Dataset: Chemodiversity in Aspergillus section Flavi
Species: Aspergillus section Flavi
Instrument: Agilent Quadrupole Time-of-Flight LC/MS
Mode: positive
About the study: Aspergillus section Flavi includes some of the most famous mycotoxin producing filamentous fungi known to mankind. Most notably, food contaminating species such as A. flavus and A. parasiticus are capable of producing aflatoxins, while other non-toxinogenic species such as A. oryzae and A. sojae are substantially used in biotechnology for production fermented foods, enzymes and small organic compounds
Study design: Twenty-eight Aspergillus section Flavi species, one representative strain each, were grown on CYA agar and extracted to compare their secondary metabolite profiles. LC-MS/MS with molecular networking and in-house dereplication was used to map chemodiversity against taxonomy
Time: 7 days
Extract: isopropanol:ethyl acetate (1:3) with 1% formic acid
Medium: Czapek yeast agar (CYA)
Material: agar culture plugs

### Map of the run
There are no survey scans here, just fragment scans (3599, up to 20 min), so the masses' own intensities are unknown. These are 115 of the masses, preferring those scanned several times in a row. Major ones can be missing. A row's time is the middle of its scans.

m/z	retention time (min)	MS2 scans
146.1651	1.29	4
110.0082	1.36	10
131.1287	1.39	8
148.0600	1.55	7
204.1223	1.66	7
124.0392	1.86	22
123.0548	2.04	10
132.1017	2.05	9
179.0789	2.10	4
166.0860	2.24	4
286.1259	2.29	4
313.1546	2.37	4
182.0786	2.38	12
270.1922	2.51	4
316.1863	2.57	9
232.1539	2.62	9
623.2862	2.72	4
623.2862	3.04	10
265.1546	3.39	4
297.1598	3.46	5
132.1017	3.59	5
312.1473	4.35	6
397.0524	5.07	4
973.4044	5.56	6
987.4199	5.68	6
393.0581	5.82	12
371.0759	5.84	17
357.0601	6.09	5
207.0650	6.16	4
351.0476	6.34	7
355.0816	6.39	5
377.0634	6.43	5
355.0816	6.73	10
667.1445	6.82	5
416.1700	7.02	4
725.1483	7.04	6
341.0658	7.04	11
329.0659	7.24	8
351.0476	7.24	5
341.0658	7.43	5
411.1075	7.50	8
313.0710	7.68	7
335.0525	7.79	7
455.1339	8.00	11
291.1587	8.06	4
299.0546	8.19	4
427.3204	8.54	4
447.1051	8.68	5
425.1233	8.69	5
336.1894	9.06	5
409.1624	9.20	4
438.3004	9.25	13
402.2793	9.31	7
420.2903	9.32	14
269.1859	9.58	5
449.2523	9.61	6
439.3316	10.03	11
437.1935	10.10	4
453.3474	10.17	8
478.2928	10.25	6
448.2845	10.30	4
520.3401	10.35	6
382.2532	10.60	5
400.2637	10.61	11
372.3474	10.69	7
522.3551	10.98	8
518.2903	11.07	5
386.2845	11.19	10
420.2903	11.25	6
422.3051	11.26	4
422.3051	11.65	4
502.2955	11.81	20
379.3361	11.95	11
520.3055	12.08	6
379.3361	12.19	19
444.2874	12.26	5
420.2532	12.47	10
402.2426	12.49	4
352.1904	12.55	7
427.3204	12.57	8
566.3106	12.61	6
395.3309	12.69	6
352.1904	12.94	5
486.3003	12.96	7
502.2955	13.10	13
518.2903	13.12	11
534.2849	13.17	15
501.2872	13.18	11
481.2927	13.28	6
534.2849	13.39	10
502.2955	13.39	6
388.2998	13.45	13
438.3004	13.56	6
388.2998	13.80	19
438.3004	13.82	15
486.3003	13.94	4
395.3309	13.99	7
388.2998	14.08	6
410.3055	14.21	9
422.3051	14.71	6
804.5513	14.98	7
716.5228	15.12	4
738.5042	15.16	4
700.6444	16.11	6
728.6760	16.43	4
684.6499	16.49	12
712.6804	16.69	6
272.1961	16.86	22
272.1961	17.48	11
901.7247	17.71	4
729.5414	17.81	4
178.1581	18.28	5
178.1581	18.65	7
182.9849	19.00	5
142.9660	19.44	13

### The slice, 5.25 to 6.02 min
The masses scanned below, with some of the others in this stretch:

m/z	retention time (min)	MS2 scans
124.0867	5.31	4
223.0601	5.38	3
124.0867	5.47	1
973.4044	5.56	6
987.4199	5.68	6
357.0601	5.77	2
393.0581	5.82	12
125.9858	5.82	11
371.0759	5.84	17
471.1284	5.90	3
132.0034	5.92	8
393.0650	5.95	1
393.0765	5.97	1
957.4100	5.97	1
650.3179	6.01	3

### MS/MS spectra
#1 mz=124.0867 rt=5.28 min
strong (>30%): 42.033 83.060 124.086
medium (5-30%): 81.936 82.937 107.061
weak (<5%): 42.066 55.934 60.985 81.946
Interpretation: Ion formula C6H10N3+; adduct and structure open.
Peaks:
  124.086 C6H10N3+ (precursor)
  107.061 C6H7N2+ (loss of NH3)
  83.060 C4H7N2+ (loss of C2H3N)
  42.033 C2H4N+ (loss of C4H6N2)

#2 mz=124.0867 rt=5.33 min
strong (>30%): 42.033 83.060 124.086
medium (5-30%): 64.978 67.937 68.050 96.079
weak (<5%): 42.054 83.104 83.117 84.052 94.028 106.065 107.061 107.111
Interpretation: Ion formula C6H10N3+; adduct and structure open.
Peaks:
  124.086 C6H10N3+ (precursor)
  83.060 C4H7N2+ (loss of C2H3N)
  42.033 C2H4N+ (loss of C4H6N2)

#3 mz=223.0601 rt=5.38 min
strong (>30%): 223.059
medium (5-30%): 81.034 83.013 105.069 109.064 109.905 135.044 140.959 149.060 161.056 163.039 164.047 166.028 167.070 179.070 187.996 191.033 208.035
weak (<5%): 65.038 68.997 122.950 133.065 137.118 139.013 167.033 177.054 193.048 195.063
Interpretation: Ion formula C11H11O5+; adduct and structure open.
Peaks:
  223.059 C11H11O5+ (precursor)
  193.048 C10H9O4+ (loss of CH2O)
  191.033 C10H7O4+ (loss of CH4O)
  179.070 C10H11O3+ (loss of CO2)
  177.054 C10H9O3+ (loss of CH2O2)
  167.070 C9H11O3+ (loss of C2O2)
  164.047 C9H8O3+•
  163.039 C9H7O3+ (loss of C2H4O2)
  149.060 C9H9O2+ (loss of C2H2O3)
  135.044 C8H7O2+ (loss of C3H4O3)
  133.065 C9H9O+ (loss of C2H2O4)
  109.064 C7H9O+
  105.069 C8H9+
  83.013 C4H3O2+
  81.034 C5H5O+
  68.997 C3HO2+
  65.038 C5H5+
Structure candidates for C11H10O5 [M+H]+, most likely first:
  0.10 Graphisquinone, COC1=C(OC)C(=O)c2oc(C)cc2C1=O
  0.90 not listed

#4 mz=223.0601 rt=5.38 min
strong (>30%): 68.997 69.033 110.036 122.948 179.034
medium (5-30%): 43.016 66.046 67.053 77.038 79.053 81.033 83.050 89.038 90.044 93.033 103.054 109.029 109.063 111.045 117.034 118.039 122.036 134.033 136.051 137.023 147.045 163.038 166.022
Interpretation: Ion C11H11O5+, likely [M+H]+ of C11H10O5; structure open.
Peaks:
  179.034 C9H7O4+ (loss of C2H4O)
  147.045 C9H7O2+ (loss of C2H4O3)
  137.023 C7H5O3+ (loss of C4H6O2)
  136.051 C8H8O2+•
  122.036 C7H6O2+•
  117.034 C8H5O+
  111.045 C6H7O2+
  110.036 C6H6O2+•
  109.029 C6H5O2+
  103.054 C8H7+
  93.033 C6H5O+
  89.038 C7H5+
  83.050 C5H7O+
  81.033 C5H5O+
  79.053 C6H7+
  77.038 C6H5+
  69.033 C4H5O+
  68.997 C3HO2+

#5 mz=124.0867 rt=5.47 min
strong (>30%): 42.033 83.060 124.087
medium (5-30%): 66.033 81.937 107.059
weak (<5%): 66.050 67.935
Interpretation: Ion formula C6H10N3+; adduct and structure open.
Peaks:
  124.087 C6H10N3+ (precursor)
  107.059 C6H7N2+ (loss of NH3)
  83.060 C4H7N2+ (loss of C2H3N)
  66.033 C4H4N+ (loss of C2H6N2)
  42.033 C2H4N+ (loss of C4H6N2)

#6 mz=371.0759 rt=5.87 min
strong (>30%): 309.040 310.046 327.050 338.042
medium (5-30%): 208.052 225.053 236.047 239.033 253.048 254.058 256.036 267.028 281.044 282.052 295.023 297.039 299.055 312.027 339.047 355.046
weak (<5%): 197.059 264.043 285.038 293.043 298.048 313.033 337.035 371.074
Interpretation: Ion C19H15O8+, likely [M+H]+ of C19H14O8; structure open.
Peaks:
  371.074 C19H15O8+ (precursor)
  355.046 C18H11O8+ (loss of CH4)
  338.042 C18H10O7+•
  327.050 C17H11O7+ (loss of C2H4O)
  313.033 C16H9O7+ (loss of C3H6O)
  310.046 C17H10O6+•
  309.040 C17H9O6+ (loss of C2H6O2)
  299.055 C16H11O6+ (loss of C3H4O2)
  297.039 C16H9O6+ (loss of C3H6O2)
  293.043 C17H9O5+ (loss of C2H6O3)
  282.052 C16H10O5+•
  281.044 C16H9O5+ (loss of C3H6O3)
  254.058 C15H10O4+•
  253.048 C15H9O4+
  225.053 C14H9O3+
  197.059 C13H9O2+

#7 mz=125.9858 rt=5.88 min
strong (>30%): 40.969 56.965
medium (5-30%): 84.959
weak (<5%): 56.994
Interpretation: Likely inorganic or metal-containing ion.

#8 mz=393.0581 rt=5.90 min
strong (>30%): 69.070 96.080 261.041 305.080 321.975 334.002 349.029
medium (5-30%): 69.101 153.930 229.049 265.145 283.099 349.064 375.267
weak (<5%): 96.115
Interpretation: Elutes with scan 6, and the two masses fit one molecule, C19H14O8, as [M+H]+ there and [M+Na]+ here. The ion is then C19H14NaO8+.

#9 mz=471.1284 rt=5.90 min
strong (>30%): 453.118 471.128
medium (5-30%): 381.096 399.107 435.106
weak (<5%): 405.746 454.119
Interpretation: Losses from the precursor: H2O to 453.118, 2 H2O to 435.106. Tentative formulas, best first: C24H23O10+ 0.86; C16H29N2O10P2+ 0.09. Under C24H23O10+: assigned product ions: 453.118 C24H21O9+, 435.106 C24H19O8+, 399.107 C21H19O8+, 381.096 C21H17O7+. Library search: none.

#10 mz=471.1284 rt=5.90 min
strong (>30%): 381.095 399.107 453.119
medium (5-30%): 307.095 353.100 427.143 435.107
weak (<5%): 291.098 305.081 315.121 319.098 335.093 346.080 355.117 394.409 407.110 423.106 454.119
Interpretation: Best ion formula, uncertain: C24H23O10+.
Peaks:
  453.119 C24H21O9+ (loss of H2O)
  435.107 C24H19O8+ (loss of 2 H2O)
  399.107 C21H19O8+ (loss of C3H4O2)
  381.095 C21H17O7+ (loss of C3H6O3)
  353.100 C20H17O6+
  307.095 C19H15O4+

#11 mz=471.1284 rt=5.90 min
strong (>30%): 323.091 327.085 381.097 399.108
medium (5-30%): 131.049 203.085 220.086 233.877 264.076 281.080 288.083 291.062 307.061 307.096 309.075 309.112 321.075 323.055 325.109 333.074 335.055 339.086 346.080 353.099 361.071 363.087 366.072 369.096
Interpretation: Losses from the precursor: C5H8O4 to 339.086, C6H10O5 to 309.075. Tentative formulas, best first: C16H29N2O10P2+ 0.24. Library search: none.

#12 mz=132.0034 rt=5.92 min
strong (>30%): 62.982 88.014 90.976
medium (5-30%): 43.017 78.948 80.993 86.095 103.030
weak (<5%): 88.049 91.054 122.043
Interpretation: Likely inorganic or metal-containing ion. A better scan would help confirm this.

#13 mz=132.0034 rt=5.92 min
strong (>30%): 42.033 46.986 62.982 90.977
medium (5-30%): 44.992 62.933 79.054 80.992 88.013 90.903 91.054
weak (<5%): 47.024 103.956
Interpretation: Likely inorganic or metal-containing ion.

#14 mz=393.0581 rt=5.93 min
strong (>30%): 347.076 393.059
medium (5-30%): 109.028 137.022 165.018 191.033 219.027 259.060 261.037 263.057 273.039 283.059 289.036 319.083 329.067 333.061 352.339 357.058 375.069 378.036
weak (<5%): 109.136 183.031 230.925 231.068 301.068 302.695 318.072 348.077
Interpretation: Comes out with scan 6, and the two masses fit one molecule, C19H14O8, as [M+H]+ there and [M+Na]+ here. So this ion is probably C19H14NaO8+.

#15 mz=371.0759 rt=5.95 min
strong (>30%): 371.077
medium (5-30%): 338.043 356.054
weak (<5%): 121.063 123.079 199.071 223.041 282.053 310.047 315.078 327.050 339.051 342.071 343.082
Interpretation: Ion formula C19H15O8+; adduct and structure open. A better scan would help confirm this.

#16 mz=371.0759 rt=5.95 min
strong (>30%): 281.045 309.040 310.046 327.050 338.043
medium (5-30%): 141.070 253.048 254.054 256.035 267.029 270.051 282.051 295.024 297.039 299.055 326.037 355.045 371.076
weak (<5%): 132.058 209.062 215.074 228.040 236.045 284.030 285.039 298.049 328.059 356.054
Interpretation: Ion C19H15O8+, likely [M+H]+ of C19H14O8; structure open.
Peaks:
  371.076 C19H15O8+ (precursor)
  355.045 C18H11O8+ (loss of CH4)
  327.050 C17H11O7+ (loss of C2H4O)
  310.046 C17H10O6+•
  309.040 C17H9O6+ (loss of C2H6O2)
  299.055 C16H11O6+ (loss of C3H4O2)
  297.039 C16H9O6+ (loss of C3H6O2)
  285.039 C15H9O6+ (loss of C4H6O2)
  281.045 C16H9O5+ (loss of C3H6O3)
  253.048 C15H9O4+
  141.070 C11H9+

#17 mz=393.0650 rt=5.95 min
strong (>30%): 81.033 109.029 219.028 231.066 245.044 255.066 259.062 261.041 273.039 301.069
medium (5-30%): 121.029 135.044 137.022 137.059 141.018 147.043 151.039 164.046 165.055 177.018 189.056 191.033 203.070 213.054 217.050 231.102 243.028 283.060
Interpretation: Small ions: 109.029 C6H5O2+, 81.033 C5H5O+. No confident formula. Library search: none.

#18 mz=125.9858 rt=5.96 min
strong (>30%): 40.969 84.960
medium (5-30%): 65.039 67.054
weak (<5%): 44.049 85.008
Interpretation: Likely inorganic or metal-containing ion. A better scan would help confirm this.

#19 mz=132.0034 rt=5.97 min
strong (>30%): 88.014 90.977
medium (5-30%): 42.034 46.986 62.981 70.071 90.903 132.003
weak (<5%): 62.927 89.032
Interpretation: Likely inorganic or metal-containing ion. A better scan would help confirm this.

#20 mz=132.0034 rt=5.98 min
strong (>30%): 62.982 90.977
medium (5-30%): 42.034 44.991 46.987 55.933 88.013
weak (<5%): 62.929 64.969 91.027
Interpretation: Likely inorganic or metal-containing ion.

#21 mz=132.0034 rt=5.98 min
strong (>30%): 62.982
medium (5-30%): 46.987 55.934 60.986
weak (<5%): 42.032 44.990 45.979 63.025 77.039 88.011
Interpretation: Likely inorganic or metal-containing ion.

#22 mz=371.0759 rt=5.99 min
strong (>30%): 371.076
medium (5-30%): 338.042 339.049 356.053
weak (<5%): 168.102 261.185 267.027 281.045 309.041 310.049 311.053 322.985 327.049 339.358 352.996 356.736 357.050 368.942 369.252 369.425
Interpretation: Ion C19H15O8+, likely [M+H]+ of C19H14O8; structure open.
Peaks:
  371.076 C19H15O8+ (precursor)
  356.053 C18H12O8+•
  339.049 C18H11O7+ (loss of CH4O)
  338.042 C18H10O7+•
  327.049 C17H11O7+ (loss of C2H4O)
  281.045 C16H9O5+ (loss of C3H6O3)

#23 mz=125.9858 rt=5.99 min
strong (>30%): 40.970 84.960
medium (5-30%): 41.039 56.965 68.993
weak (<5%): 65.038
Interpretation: Likely inorganic or metal-containing ion.

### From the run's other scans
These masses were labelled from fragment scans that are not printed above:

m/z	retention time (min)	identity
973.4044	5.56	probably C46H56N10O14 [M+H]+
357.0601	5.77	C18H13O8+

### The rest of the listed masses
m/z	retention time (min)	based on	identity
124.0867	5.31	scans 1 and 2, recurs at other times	C6H10N3+ (perhaps background, or a peak's tail)
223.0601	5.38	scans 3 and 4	probably C11H10O5 [M+H]+
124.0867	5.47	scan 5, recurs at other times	C6H10N3+ (perhaps background, or a peak's tail)
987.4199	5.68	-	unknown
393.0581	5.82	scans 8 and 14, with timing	probably [M+Na]+ of the molecule that gives 371.0759 (C19H14O8)
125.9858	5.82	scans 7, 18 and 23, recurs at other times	probably an inorganic or metal-containing ion (perhaps background, or a peak's tail)
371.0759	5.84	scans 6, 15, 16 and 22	probably C19H14O8 [M+H]+
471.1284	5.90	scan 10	tentatively C24H23O10+
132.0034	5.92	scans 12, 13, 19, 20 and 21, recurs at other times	probably an inorganic or metal-containing ion (perhaps background, or a peak's tail)
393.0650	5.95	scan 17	unknown
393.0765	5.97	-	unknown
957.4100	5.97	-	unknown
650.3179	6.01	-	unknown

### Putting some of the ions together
- At 5.84 min, 2 masses probably come from one molecule, C19H14O8: 371.0759 [M+H]+ and 393.0581 [M+Na]+.